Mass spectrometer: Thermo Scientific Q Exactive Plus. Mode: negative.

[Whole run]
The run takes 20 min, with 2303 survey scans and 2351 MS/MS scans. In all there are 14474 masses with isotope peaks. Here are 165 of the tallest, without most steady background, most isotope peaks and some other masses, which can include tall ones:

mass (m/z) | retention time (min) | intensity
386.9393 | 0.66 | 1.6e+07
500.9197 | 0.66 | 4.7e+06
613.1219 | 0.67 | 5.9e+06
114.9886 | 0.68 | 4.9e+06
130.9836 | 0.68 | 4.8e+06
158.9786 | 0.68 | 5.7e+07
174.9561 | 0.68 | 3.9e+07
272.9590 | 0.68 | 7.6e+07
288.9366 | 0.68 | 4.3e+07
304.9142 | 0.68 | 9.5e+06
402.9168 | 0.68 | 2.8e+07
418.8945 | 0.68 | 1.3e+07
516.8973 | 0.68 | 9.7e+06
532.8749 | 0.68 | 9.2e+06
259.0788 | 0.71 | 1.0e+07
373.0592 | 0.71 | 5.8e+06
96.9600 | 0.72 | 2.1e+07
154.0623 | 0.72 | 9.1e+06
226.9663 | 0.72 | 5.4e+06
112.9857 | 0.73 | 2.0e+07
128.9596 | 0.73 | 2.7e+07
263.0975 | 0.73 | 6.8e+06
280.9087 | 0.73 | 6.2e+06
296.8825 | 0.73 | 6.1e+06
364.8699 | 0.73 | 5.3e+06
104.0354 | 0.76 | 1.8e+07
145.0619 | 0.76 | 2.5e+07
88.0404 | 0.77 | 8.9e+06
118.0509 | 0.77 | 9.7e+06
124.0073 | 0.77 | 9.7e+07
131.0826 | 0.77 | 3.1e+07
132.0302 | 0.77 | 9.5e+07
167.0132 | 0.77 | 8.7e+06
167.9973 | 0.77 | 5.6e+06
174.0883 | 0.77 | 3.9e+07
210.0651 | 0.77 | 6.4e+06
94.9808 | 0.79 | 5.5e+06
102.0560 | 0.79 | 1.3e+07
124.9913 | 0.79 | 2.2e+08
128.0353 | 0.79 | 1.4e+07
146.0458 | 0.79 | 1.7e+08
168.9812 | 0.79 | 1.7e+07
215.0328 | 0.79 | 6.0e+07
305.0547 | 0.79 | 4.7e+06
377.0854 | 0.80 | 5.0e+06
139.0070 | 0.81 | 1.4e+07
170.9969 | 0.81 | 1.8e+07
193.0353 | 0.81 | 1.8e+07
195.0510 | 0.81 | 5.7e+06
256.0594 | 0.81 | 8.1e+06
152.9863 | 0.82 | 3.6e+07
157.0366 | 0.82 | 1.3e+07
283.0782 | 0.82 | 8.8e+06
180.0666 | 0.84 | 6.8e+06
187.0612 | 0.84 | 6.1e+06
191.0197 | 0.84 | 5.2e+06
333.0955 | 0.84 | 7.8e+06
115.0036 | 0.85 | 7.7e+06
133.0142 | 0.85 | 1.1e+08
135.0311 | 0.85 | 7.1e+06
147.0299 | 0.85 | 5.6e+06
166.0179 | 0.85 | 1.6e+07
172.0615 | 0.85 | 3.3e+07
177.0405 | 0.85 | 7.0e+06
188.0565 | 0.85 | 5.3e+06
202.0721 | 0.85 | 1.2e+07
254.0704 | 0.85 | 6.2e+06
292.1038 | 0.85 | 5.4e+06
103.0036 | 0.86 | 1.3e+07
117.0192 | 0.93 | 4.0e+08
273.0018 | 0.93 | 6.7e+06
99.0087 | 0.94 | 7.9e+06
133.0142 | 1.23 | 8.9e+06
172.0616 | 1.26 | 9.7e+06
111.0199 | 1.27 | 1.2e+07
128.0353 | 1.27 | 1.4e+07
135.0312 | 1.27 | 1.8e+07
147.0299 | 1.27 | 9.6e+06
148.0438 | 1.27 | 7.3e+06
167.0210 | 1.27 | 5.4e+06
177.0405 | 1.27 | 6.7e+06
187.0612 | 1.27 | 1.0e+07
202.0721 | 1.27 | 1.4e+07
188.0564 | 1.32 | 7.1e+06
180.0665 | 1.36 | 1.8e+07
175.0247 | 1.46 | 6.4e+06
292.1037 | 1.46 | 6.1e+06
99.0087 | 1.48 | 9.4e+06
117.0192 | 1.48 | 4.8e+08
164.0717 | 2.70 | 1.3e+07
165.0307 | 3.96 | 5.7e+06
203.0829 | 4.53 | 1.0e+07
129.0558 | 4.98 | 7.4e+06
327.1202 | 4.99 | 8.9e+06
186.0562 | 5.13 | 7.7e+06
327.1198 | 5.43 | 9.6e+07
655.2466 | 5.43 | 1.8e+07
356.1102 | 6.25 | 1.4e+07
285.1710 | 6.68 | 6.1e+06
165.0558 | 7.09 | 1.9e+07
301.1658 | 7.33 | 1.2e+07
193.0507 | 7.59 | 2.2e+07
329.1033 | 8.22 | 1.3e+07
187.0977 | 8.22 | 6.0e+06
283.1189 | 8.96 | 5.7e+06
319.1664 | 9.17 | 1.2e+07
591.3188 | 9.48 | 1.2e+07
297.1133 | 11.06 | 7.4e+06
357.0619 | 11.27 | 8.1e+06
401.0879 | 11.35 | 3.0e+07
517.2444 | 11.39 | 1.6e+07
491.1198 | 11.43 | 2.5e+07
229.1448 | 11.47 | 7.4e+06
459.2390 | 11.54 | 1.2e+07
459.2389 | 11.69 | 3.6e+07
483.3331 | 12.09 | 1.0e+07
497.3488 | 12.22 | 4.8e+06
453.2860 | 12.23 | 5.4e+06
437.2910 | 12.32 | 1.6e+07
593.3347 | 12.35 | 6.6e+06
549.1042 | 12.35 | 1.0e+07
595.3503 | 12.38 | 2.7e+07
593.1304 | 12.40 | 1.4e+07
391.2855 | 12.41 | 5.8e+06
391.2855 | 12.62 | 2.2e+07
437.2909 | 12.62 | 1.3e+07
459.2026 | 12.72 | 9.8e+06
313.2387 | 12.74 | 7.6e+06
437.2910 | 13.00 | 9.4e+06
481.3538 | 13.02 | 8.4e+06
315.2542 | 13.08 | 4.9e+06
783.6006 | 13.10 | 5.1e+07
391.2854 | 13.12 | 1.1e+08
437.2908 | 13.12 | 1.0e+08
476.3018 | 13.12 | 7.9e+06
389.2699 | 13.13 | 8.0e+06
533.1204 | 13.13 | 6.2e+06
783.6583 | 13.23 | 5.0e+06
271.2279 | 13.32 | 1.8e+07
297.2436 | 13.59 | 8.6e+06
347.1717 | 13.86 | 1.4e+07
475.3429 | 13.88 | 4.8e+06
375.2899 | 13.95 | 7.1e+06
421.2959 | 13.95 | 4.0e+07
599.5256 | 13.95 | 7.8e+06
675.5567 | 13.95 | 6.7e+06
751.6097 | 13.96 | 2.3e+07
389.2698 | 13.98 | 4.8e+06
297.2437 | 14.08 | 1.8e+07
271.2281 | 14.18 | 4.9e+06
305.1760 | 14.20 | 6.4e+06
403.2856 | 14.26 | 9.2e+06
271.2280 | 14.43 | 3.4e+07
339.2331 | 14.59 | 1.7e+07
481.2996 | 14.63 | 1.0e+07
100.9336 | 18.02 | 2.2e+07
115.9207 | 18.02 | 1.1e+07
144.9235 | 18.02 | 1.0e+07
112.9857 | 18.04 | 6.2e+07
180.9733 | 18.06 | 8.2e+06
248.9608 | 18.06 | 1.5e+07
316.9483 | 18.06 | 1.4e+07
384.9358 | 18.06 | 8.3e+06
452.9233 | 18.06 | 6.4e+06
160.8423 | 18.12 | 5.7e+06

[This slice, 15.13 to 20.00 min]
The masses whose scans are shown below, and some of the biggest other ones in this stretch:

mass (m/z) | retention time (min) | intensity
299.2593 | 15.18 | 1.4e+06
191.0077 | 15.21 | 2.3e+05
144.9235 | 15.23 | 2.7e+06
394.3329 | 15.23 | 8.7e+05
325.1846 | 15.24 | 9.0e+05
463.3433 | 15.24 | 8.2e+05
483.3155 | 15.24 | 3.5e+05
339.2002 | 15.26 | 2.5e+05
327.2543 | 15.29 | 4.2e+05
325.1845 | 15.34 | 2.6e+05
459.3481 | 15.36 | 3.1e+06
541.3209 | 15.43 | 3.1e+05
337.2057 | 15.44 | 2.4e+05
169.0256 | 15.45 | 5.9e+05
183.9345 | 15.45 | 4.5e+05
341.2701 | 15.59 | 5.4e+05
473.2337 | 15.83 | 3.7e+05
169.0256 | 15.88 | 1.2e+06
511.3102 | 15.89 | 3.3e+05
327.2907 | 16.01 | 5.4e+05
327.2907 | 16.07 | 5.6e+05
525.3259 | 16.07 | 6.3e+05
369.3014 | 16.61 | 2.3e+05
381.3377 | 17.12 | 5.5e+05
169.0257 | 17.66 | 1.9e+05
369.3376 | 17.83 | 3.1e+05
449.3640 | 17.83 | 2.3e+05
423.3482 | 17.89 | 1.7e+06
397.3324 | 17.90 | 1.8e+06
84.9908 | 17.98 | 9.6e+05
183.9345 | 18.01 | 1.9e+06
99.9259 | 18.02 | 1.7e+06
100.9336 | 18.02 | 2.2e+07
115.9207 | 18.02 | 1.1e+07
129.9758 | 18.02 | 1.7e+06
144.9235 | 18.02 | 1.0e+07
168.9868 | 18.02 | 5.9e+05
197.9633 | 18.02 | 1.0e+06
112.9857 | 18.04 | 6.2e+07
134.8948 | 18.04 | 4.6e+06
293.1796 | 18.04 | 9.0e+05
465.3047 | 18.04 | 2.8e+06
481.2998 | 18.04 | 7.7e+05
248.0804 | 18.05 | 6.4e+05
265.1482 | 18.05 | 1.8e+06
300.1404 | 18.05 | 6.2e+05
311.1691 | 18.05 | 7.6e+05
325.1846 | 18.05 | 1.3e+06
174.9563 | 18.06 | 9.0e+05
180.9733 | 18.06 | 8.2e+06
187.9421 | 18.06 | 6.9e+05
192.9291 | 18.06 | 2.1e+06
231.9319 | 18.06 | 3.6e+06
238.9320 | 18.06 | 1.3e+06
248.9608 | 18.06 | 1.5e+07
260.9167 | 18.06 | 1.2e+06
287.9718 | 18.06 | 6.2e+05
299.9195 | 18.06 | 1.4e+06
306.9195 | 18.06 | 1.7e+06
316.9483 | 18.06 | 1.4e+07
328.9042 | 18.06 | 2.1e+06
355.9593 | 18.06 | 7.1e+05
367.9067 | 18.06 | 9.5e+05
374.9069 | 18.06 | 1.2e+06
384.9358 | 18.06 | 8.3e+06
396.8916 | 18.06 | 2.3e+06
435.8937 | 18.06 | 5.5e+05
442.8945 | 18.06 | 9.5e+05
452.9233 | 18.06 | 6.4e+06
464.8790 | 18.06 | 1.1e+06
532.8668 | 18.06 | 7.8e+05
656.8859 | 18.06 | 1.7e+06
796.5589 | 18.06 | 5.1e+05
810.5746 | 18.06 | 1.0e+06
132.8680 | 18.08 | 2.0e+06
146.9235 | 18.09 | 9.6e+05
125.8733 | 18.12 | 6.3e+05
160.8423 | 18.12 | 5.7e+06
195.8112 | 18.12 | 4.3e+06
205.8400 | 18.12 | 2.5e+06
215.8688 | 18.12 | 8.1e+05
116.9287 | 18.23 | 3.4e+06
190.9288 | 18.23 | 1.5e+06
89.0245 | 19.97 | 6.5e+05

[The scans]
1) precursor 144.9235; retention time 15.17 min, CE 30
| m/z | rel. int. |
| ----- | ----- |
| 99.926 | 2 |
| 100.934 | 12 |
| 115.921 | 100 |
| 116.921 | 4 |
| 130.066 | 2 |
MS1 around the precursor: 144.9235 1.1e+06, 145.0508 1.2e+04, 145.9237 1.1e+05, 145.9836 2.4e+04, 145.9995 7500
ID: Reads as inorganic or metal-containing ion.

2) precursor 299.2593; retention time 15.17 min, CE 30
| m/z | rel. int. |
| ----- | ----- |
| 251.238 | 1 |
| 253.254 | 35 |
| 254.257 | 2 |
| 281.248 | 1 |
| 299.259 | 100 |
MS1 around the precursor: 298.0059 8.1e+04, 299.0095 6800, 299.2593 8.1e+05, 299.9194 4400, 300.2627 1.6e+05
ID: Composition C18H35O3-; not identified further. Likely class: Fatty Acyls.

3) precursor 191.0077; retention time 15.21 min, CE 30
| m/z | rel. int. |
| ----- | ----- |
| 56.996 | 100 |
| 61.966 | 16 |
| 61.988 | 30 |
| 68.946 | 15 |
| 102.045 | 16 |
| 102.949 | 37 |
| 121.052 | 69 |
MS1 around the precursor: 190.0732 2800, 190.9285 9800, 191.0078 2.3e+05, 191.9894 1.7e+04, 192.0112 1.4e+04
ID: Composition C6H4N2NaO4-; not identified further. This ion alone may not settle the call. Some main peaks are unassigned, so the spectrum may be mixed.

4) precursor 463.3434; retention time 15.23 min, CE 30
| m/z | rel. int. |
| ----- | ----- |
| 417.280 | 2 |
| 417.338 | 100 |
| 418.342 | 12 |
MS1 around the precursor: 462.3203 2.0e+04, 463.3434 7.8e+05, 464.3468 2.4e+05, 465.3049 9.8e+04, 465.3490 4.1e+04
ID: Composition C28H47O5-; not identified further.

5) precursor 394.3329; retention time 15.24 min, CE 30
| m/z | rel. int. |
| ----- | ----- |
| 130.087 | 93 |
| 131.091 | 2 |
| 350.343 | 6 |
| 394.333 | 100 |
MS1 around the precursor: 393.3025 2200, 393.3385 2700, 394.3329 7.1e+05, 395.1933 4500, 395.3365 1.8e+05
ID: C24H44NO3-; most likely C24H45NO3 as [M-H]-. No structure assigned. Likely class: Carboxylic acids and derivatives.

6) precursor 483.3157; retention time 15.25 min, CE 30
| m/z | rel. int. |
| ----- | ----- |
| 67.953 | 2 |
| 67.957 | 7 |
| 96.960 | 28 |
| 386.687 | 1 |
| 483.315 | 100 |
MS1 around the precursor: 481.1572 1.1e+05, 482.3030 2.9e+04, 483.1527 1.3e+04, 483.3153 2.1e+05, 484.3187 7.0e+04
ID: Ion formula probably C27H47O5S-.
Structure candidates for C27H48O5S [M-H]-, most likely first: 26% CC(C)CCCC(C)C1CCC2C3CC(OS(=O)(=O)O)C4CC(O)CCC4(C)C3CCC12C; 74% none of these

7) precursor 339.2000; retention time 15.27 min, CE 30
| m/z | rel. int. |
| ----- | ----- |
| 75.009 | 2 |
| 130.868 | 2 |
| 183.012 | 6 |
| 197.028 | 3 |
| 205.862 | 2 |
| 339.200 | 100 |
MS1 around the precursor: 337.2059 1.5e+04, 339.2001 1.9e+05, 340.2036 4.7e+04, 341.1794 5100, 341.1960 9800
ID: C19H31O3S-; most likely C19H32O3S as [M-H]-. No structure assigned. This scan alone may not settle the call.
Structure candidates for C19H32O3S [M-H]-, most likely first: 9% 4-tridecan-6-ylbenzenesulfonic acid, CCCCCCCC(CCCCC)c1ccc(S(=O)(=O)O)cc1; 3% 4-tridecylbenzenesulfonic acid, CCCCCCCCCCCCCc1ccc(S(=O)(=O)O)cc1; 88% none of these

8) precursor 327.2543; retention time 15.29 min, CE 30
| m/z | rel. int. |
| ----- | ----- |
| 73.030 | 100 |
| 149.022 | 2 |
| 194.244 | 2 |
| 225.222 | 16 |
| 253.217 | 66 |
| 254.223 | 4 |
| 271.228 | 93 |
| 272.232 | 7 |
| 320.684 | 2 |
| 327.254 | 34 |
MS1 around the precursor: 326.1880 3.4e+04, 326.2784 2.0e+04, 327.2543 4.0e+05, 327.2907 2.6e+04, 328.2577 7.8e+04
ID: Peaks explained: 271.228 C16H31O3-, 253.217 C16H29O2-, 225.222 C15H29O-, 73.030 C3H5O2-. Composition C19H35O4-; not identified further. Likely class: Fatty Acyls.

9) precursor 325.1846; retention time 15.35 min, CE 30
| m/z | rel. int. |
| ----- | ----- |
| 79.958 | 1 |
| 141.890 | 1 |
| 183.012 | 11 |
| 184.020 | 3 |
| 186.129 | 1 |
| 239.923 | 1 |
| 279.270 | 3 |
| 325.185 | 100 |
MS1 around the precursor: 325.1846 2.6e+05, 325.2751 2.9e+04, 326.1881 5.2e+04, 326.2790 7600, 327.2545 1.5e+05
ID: C18H29O3S-; most likely C18H30O3S as [M-H]-. No structure assigned. Likely class: Benzene and substituted derivatives. This scan alone may not settle the call.
Structure candidates for C18H30O3S [M-H]-, most likely first: 16% 4-dodecan-2-ylbenzenesulfonic acid, CCCCCCCCCCC(C)c1ccc(S(=O)(=O)O)cc1; 11% 4-dodecan-3-ylbenzenesulfonic acid, CCCCCCCCCC(CC)c1ccc(S(=O)(=O)O)cc1; 5% 4-dodecan-4-ylbenzenesulfonic acid, CCCCCCCCC(CCC)c1ccc(S(=O)(=O)O)cc1; 3% 4-dodecan-5-ylbenzenesulfonic acid, CCCCCCCC(CCCC)c1ccc(S(=O)(=O)O)cc1; 65% none of these

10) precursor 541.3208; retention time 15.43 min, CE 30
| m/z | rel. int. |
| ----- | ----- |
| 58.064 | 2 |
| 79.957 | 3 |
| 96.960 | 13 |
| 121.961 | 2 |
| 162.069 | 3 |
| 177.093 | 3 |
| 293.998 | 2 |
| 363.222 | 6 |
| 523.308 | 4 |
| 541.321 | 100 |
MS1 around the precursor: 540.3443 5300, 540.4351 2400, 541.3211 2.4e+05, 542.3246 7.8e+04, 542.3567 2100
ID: Fragments: 523.308 C29H47O6S-, 363.222 C18H35O5S-, 96.960 HO4S-. Composition C29H49O7S-; not identified further.

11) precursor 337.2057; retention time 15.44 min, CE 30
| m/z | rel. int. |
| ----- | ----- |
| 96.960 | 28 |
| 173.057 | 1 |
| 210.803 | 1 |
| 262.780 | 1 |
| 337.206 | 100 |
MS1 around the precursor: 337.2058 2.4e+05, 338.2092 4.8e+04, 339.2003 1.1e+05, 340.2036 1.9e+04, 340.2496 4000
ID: Ion formula probably C16H33O5S-. This scan alone may not settle the call.

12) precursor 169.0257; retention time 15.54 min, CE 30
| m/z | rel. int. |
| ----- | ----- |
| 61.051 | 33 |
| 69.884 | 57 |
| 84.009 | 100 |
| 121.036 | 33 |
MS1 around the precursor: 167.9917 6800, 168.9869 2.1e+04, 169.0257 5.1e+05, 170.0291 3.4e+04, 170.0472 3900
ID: Composition C6H5N2O4-; not identified further. Some main peaks are unassigned, so the spectrum may be mixed.

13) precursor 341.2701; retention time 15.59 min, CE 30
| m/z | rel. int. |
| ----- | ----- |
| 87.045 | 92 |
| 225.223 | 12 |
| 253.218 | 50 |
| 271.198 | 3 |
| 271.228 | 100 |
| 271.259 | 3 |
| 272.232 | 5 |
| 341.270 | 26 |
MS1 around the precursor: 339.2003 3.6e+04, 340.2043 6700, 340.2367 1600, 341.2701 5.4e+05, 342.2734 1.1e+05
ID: Composition C20H37O4-; not identified further. Likely class: Fatty Acyls.

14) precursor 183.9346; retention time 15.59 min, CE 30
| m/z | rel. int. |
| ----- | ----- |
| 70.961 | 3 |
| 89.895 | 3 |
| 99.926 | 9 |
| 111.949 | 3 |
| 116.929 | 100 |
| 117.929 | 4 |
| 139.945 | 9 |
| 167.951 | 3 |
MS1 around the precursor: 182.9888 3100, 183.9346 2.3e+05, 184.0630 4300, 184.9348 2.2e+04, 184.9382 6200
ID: Reads as inorganic or metal-containing ion.

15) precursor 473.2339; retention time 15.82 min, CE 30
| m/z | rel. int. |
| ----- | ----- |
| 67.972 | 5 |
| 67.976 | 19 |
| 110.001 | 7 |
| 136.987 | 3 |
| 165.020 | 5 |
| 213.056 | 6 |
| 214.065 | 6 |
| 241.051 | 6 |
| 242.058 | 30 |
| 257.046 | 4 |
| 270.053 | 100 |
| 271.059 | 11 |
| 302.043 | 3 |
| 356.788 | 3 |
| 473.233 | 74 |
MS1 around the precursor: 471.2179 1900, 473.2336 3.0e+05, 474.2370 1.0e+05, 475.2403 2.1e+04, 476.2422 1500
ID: C30H33O5-; most likely C30H34O5 as [M-H]-. No structure assigned.
Structure candidates for C30H34O5 [M-H]-, most likely first: 5% Psidial A, C=C1CCC2C(c3ccccc3)c3c(O)c(C=O)c(O)c(C=O)c3OC2(C)CCC2C1CC2(C)C; 5% Guajadial B, CC1=CCC(C)(C)C=CCC2(C)Oc3c(C=O)c(O)c(C=O)c(O)c3C(c3ccccc3)C2CC1; 5% CC1=CCCC2(C)C(c3ccccc3)c3c(O)c(C=O)c(O)c(C=O)c3OC2C2C(CC1)C2(C)C; 5% Psiguadial A, CC1CCC2C(C3C4(C)CCC13Oc1c(C=O)c(O)c(C=O)c(O)c1C4c1ccccc1)C2(C)C; 4% CC(C)C1CCC(C)C2CC3C(c4ccccc4)c4c(O)c(C=O)c(O)c(C=O)c4OC3(C)C=C12; 76% none of these

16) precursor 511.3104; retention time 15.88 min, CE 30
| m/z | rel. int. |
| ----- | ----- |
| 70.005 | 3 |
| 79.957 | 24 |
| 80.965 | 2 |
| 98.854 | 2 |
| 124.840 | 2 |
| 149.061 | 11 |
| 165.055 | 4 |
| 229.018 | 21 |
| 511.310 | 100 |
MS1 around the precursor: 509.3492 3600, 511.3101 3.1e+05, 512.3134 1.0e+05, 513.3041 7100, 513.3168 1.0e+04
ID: Composition C28H47O6S-; not identified further. Likely class: Prenol lipids.

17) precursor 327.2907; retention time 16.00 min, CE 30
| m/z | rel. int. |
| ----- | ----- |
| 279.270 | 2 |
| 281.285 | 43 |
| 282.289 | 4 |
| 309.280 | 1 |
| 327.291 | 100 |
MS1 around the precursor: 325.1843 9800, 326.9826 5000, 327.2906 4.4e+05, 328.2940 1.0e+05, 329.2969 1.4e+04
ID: Composition C20H39O3-; not identified further. Likely class: Fatty Acyls.

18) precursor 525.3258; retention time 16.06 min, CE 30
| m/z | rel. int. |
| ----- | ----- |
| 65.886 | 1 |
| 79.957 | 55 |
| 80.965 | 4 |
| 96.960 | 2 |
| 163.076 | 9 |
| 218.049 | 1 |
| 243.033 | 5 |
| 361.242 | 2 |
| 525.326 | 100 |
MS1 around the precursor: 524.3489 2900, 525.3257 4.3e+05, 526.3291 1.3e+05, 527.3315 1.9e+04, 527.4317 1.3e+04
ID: Fragment formulas: 243.033 C10H11O5S-, 163.076 C10H11O2-. C29H49O6S-; most likely C29H50O6S as [M-H]-. No structure assigned. Likely class: Prenol lipids.
Structure candidates for C29H50O6S [M-H]-, most likely first: 6% Cc1c(C)c2c(c(C)c1O)CC(OS(=O)(=O)O)C(C)(CCCC(C)CCCC(C)CCCC(C)C)O2; 5% Cc1c(C)c2c(c(C)c1OS(=O)(=O)O)CCC(C)(CCCC(C)CCCC(C)CCCC(C)CO)O2 (in silico); 3% Cc1c(C)c2c(c(C)c1OS(=O)(=O)O)CC(O)C(C)(CCCC(C)CCCC(C)CCCC(C)C)O2 (in silico); 86% none of these

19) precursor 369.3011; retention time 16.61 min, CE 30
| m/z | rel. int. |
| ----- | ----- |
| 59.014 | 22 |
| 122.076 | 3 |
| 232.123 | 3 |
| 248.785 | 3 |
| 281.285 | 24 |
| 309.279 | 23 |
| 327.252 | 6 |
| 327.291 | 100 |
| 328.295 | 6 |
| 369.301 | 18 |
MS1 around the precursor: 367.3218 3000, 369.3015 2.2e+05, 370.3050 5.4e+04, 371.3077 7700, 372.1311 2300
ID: Composition C22H41O4-; not identified further. Likely class: Fatty Acyls.

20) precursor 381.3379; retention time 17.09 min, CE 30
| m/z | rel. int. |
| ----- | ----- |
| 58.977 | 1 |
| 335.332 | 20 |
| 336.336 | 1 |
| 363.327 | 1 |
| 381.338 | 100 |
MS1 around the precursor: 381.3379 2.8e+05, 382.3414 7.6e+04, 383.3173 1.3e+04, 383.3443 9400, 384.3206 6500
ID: Assigned ions: 363.327 C24H43O2-, 335.332 C23H43O-. Composition C24H45O3-; not identified further. Likely class: Fatty Acyls.

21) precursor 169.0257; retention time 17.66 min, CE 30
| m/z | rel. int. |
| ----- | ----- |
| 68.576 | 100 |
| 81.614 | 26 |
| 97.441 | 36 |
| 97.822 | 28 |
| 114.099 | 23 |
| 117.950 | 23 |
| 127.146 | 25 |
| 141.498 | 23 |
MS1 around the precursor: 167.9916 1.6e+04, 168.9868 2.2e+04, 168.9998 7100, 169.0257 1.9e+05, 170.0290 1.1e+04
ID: Ion formula probably C6H5N2O4-. Some main peaks are unassigned, so the spectrum may be mixed.

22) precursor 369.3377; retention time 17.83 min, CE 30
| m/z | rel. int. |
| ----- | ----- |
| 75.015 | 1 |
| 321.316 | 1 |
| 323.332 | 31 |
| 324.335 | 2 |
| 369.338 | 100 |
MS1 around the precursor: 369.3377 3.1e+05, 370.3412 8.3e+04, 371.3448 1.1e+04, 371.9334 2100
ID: Composition C23H45O3-; not identified further. Likely class: Fatty Acyls.

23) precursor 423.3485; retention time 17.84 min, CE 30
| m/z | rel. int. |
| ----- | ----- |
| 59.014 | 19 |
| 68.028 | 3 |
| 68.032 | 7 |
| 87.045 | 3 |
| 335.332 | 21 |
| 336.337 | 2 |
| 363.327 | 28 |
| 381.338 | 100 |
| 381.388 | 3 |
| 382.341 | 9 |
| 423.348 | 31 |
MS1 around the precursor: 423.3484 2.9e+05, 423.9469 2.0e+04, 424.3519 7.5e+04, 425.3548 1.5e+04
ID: Assigned product ions: 381.338 C24H45O3-, 363.327 C24H43O2-, 335.332 C23H43O-. Composition C26H47O4-; not identified further. Likely class: Fatty Acyls.

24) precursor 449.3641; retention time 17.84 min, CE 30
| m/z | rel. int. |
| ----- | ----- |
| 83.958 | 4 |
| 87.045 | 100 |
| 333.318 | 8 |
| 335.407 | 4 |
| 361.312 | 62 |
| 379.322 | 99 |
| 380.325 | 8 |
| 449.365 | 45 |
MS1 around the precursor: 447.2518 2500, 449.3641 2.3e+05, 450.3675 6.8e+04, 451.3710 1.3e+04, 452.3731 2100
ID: Composition C28H49O4-; not identified further. Likely class: Fatty Acyls.

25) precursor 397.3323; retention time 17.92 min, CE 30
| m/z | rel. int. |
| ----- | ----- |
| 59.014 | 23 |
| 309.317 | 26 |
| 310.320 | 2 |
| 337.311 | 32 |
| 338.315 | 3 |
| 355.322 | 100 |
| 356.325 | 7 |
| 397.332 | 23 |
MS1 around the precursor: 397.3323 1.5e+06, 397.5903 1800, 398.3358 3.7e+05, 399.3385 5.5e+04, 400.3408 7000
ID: Composition C24H45O4-; not identified further. Likely class: Fatty Acyls.

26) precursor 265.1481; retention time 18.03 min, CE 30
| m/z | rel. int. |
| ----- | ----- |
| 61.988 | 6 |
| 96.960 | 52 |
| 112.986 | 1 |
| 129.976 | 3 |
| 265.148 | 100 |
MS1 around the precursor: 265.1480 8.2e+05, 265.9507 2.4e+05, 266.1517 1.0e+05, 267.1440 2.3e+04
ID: Composition C12H25O4S-; not identified further. Likely class: Organic sulfuric acids and derivatives.

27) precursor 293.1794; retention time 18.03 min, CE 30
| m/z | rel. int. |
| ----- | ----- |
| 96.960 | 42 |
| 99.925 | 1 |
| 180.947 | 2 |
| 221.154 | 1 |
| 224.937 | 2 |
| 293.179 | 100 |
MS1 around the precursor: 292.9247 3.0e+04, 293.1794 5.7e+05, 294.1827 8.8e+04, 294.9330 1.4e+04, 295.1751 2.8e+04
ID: C14H29O4S-; most likely C14H30O4S as [M-H]-. No structure assigned. Likely class: Organic sulfuric acids and derivatives.
Structure candidates for C14H30O4S [M-H]-, most likely first: 44% sodium-tetradecyl-sulfate, CCCCC(CC)CCC(CC(C)C)OS(=O)(=O)O; 16% Myristyl sulfate, CCCCCCCCCCCCCCOS(=O)(=O)O; 7% 7-methyltridecyl hydrogen sulfate, CCCCCCC(C)CCCCCCOS(=O)(=O)O; 3% tetradecan-3-yl hydrogen sulfate, CCCCCCCCCCCC(CC)OS(=O)(=O)O; 30% none of these

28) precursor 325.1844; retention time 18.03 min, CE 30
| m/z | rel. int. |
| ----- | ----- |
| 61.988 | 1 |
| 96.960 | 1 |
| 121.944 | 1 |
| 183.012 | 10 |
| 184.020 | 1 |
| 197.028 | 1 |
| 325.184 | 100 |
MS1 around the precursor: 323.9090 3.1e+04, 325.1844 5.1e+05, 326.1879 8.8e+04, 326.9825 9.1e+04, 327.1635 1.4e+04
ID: Fragment formulas: 197.028 C9H9O3S-, 183.012 C8H7O3S-. C18H29O3S-; most likely C18H30O3S as [M-H]-. No structure assigned. Likely class: Benzene and substituted derivatives.
Structure candidates for C18H30O3S [M-H]-, most likely first: 8% 4-dodecan-3-ylbenzenesulfonic acid, CCCCCCCCCC(CC)c1ccc(S(=O)(=O)O)cc1; 8% 4-dodecan-6-ylbenzenesulfonic acid, CCCCCCC(CCCCC)c1ccc(S(=O)(=O)O)cc1; 6% 4-dodecan-2-ylbenzenesulfonic acid, CCCCCCCCCCC(C)c1ccc(S(=O)(=O)O)cc1; 5% Dodecylbenzenesulfonic acid, CCCCCCCCCCCCc1ccc(S(=O)(=O)O)cc1; 73% none of these

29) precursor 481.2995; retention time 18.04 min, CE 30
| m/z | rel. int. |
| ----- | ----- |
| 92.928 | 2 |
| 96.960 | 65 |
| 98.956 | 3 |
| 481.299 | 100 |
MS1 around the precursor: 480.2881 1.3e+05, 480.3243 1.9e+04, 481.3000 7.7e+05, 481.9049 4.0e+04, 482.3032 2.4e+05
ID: Tentatively larsucosterol, CC(CCCC(C)(C)O)C1CCC2C3CC=C4CC(OS(=O)(=O)O)CCC4(C)C3CCC12C or a related isomer (C27H46O5S, [M-H]-). Likely class: Steroids and steroid derivatives.
Structure candidates for C27H46O5S [M-H]-, most likely first: 23% larsucosterol, CC(CCCC(C)(C)O)C1CCC2C3CC=C4CC(OS(=O)(=O)O)CCC4(C)C3CCC12C; 15% CC(C)CCCC(C)C1CCC2C3CC4OC45CC(OS(=O)(=O)O)CCC5(C)C3CCC12C; 12% hydroxycholesterol 24-sulfate, CC(C)C(CCC(C)C1CCC2C3CC=C4CC(O)CCC4(C)C3CCC12C)OS(=O)(=O)O; 6% hydroxycholesterol 3-sulfate, CC(C)C(O)CCC(C)C1CCC2C3CC=C4CC(OS(=O)(=O)O)CCC4(C)C3CCC12C; 44% none of these

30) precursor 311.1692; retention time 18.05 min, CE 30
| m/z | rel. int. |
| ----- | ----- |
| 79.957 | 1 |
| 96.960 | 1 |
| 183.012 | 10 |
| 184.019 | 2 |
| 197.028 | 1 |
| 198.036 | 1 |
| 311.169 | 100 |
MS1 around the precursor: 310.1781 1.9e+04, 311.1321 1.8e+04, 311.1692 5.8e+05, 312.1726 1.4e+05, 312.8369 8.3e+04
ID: C17H27O3S-; most likely C17H28O3S as [M-H]-. No structure assigned. Likely class: Benzene and substituted derivatives.
Structure candidates for C17H28O3S [M-H]-, most likely first: 13% 4-undecan-3-ylbenzenesulfonic acid, CCCCCCCCC(CC)c1ccc(S(=O)(=O)O)cc1; 11% 4-undecan-6-ylbenzenesulfonic acid, CCCCCC(CCCCC)c1ccc(S(=O)(=O)O)cc1; 7% C11-LAS, CCCCCCC(CCCC)c1ccc(S(=O)(=O)O)cc1; 7% 4-undecan-2-ylbenzenesulfonic acid, CCCCCCCCCC(C)c1ccc(S(=O)(=O)O)cc1; 62% none of these

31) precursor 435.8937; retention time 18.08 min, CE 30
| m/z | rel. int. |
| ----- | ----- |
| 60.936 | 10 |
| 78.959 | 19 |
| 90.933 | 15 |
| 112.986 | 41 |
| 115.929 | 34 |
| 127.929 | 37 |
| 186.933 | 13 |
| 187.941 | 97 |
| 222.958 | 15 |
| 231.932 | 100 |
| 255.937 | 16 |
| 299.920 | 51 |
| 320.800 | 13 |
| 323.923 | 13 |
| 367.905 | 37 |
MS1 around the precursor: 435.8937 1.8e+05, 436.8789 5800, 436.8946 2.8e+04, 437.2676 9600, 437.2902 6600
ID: Reads as inorganic or metal-containing ion.

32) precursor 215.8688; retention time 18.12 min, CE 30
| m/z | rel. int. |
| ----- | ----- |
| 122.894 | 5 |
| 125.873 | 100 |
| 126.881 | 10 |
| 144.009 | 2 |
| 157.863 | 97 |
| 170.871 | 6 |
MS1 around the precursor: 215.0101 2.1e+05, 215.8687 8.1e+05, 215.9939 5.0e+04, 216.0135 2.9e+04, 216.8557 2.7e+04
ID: Reads as inorganic or metal-containing ion.

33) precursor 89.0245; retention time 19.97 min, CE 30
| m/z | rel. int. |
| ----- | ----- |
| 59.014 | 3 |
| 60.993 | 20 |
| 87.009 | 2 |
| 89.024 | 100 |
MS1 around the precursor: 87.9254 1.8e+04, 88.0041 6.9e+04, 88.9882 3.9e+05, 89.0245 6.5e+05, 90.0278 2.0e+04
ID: Losses from the precursor: C2H4 to 60.993, CH2O to 59.014. Assigned product ions: 60.993 CHO3-, 59.014 C2H3O2-. Likely Dihydroxyacetone, O=C(CO)CO or a close isomer (C3H6O3, [M-H]-).
Structure candidates for C3H6O3 [M-H]-, most likely first: 26% Dihydroxyacetone, O=C(CO)CO; 15% Lactic acid, CC(O)C(=O)O; 7% 3-hydroxypropionic acid, O=C(O)CCO; 52% none of these

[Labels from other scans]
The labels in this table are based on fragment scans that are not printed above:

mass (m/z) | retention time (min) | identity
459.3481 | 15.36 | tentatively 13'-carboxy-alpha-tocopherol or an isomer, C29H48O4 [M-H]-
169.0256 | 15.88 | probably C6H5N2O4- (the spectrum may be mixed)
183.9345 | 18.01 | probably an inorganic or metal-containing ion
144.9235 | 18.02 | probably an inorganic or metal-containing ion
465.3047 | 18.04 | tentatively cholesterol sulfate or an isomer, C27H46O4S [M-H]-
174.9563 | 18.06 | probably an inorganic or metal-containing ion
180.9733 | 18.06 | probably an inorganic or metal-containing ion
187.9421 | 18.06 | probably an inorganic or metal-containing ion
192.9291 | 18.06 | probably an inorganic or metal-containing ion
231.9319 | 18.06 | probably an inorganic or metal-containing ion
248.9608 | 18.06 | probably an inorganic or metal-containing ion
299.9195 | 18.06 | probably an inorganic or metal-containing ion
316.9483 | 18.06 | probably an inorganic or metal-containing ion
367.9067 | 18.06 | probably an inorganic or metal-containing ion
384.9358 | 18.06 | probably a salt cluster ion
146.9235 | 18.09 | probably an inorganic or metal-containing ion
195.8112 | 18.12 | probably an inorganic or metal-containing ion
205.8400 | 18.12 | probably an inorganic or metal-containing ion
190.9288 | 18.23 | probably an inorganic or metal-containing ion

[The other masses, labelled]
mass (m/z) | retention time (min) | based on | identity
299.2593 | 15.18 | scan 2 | C18H35O3-
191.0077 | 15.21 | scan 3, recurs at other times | probably C6H4N2NaO4- (the spectrum may be mixed) (perhaps background, or a peak's tail)
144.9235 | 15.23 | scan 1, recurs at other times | probably an inorganic or metal-containing ion (perhaps background, or a peak's tail)
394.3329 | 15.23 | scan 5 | probably C24H45NO3 [M-H]-
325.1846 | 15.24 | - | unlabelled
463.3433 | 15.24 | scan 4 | C28H47O5-
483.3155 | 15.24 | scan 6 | tentatively C27H47O5S-
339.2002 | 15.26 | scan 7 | probably C19H32O3S [M-H]-
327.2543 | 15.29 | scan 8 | C19H35O4-
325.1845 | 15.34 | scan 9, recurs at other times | probably C18H30O3S [M-H]- (perhaps background, or a peak's tail)
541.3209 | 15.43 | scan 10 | C29H49O7S-
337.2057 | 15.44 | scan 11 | tentatively C16H33O5S-
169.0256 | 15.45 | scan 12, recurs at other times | probably C6H5N2O4- (the spectrum may be mixed) (perhaps background, or a peak's tail)
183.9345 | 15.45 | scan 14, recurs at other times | probably an inorganic or metal-containing ion (perhaps background, or a peak's tail)
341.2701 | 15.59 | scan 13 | C20H37O4-
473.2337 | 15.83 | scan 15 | probably C30H34O5 [M-H]-
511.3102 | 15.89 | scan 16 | C28H47O6S-
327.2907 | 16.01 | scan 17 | C20H39O3-
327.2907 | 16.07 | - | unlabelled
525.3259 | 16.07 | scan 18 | probably C29H50O6S [M-H]-
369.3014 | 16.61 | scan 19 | C22H41O4-
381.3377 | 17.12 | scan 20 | C24H45O3-
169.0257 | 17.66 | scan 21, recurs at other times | tentatively C6H5N2O4- (the spectrum may be mixed) (perhaps background, or a peak's tail)
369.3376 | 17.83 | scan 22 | C23H45O3-
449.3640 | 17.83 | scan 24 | C28H49O4-
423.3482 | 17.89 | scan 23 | C26H47O4-
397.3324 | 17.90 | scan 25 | C24H45O4-
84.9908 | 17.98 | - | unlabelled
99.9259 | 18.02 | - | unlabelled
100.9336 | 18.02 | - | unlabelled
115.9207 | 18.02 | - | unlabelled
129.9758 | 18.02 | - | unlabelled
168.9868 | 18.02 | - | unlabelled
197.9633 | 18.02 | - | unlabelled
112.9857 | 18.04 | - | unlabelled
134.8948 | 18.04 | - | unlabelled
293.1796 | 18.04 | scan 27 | probably C14H30O4S [M-H]-
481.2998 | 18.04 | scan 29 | tentatively larsucosterol or an isomer, C27H46O5S [M-H]-
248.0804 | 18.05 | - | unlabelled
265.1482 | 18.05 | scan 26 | C12H25O4S-
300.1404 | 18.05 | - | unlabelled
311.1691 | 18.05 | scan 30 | probably C17H28O3S [M-H]-
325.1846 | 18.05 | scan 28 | probably C18H30O3S [M-H]-
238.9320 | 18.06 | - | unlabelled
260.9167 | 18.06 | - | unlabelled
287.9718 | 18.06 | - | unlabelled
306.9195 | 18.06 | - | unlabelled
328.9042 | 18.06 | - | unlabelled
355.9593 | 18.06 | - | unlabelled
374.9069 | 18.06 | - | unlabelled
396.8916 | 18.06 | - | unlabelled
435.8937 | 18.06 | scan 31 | probably an inorganic or metal-containing ion
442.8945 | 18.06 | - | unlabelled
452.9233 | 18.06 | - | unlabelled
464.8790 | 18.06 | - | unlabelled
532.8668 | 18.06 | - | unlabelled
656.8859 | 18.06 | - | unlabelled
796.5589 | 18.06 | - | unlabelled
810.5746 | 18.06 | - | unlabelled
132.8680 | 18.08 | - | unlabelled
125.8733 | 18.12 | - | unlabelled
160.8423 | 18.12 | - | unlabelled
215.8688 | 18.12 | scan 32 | probably an inorganic or metal-containing ion
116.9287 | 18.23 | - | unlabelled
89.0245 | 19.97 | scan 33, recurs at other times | likely Dihydroxyacetone or an isomer, C3H6O3 [M-H]- (perhaps background, or a peak's tail)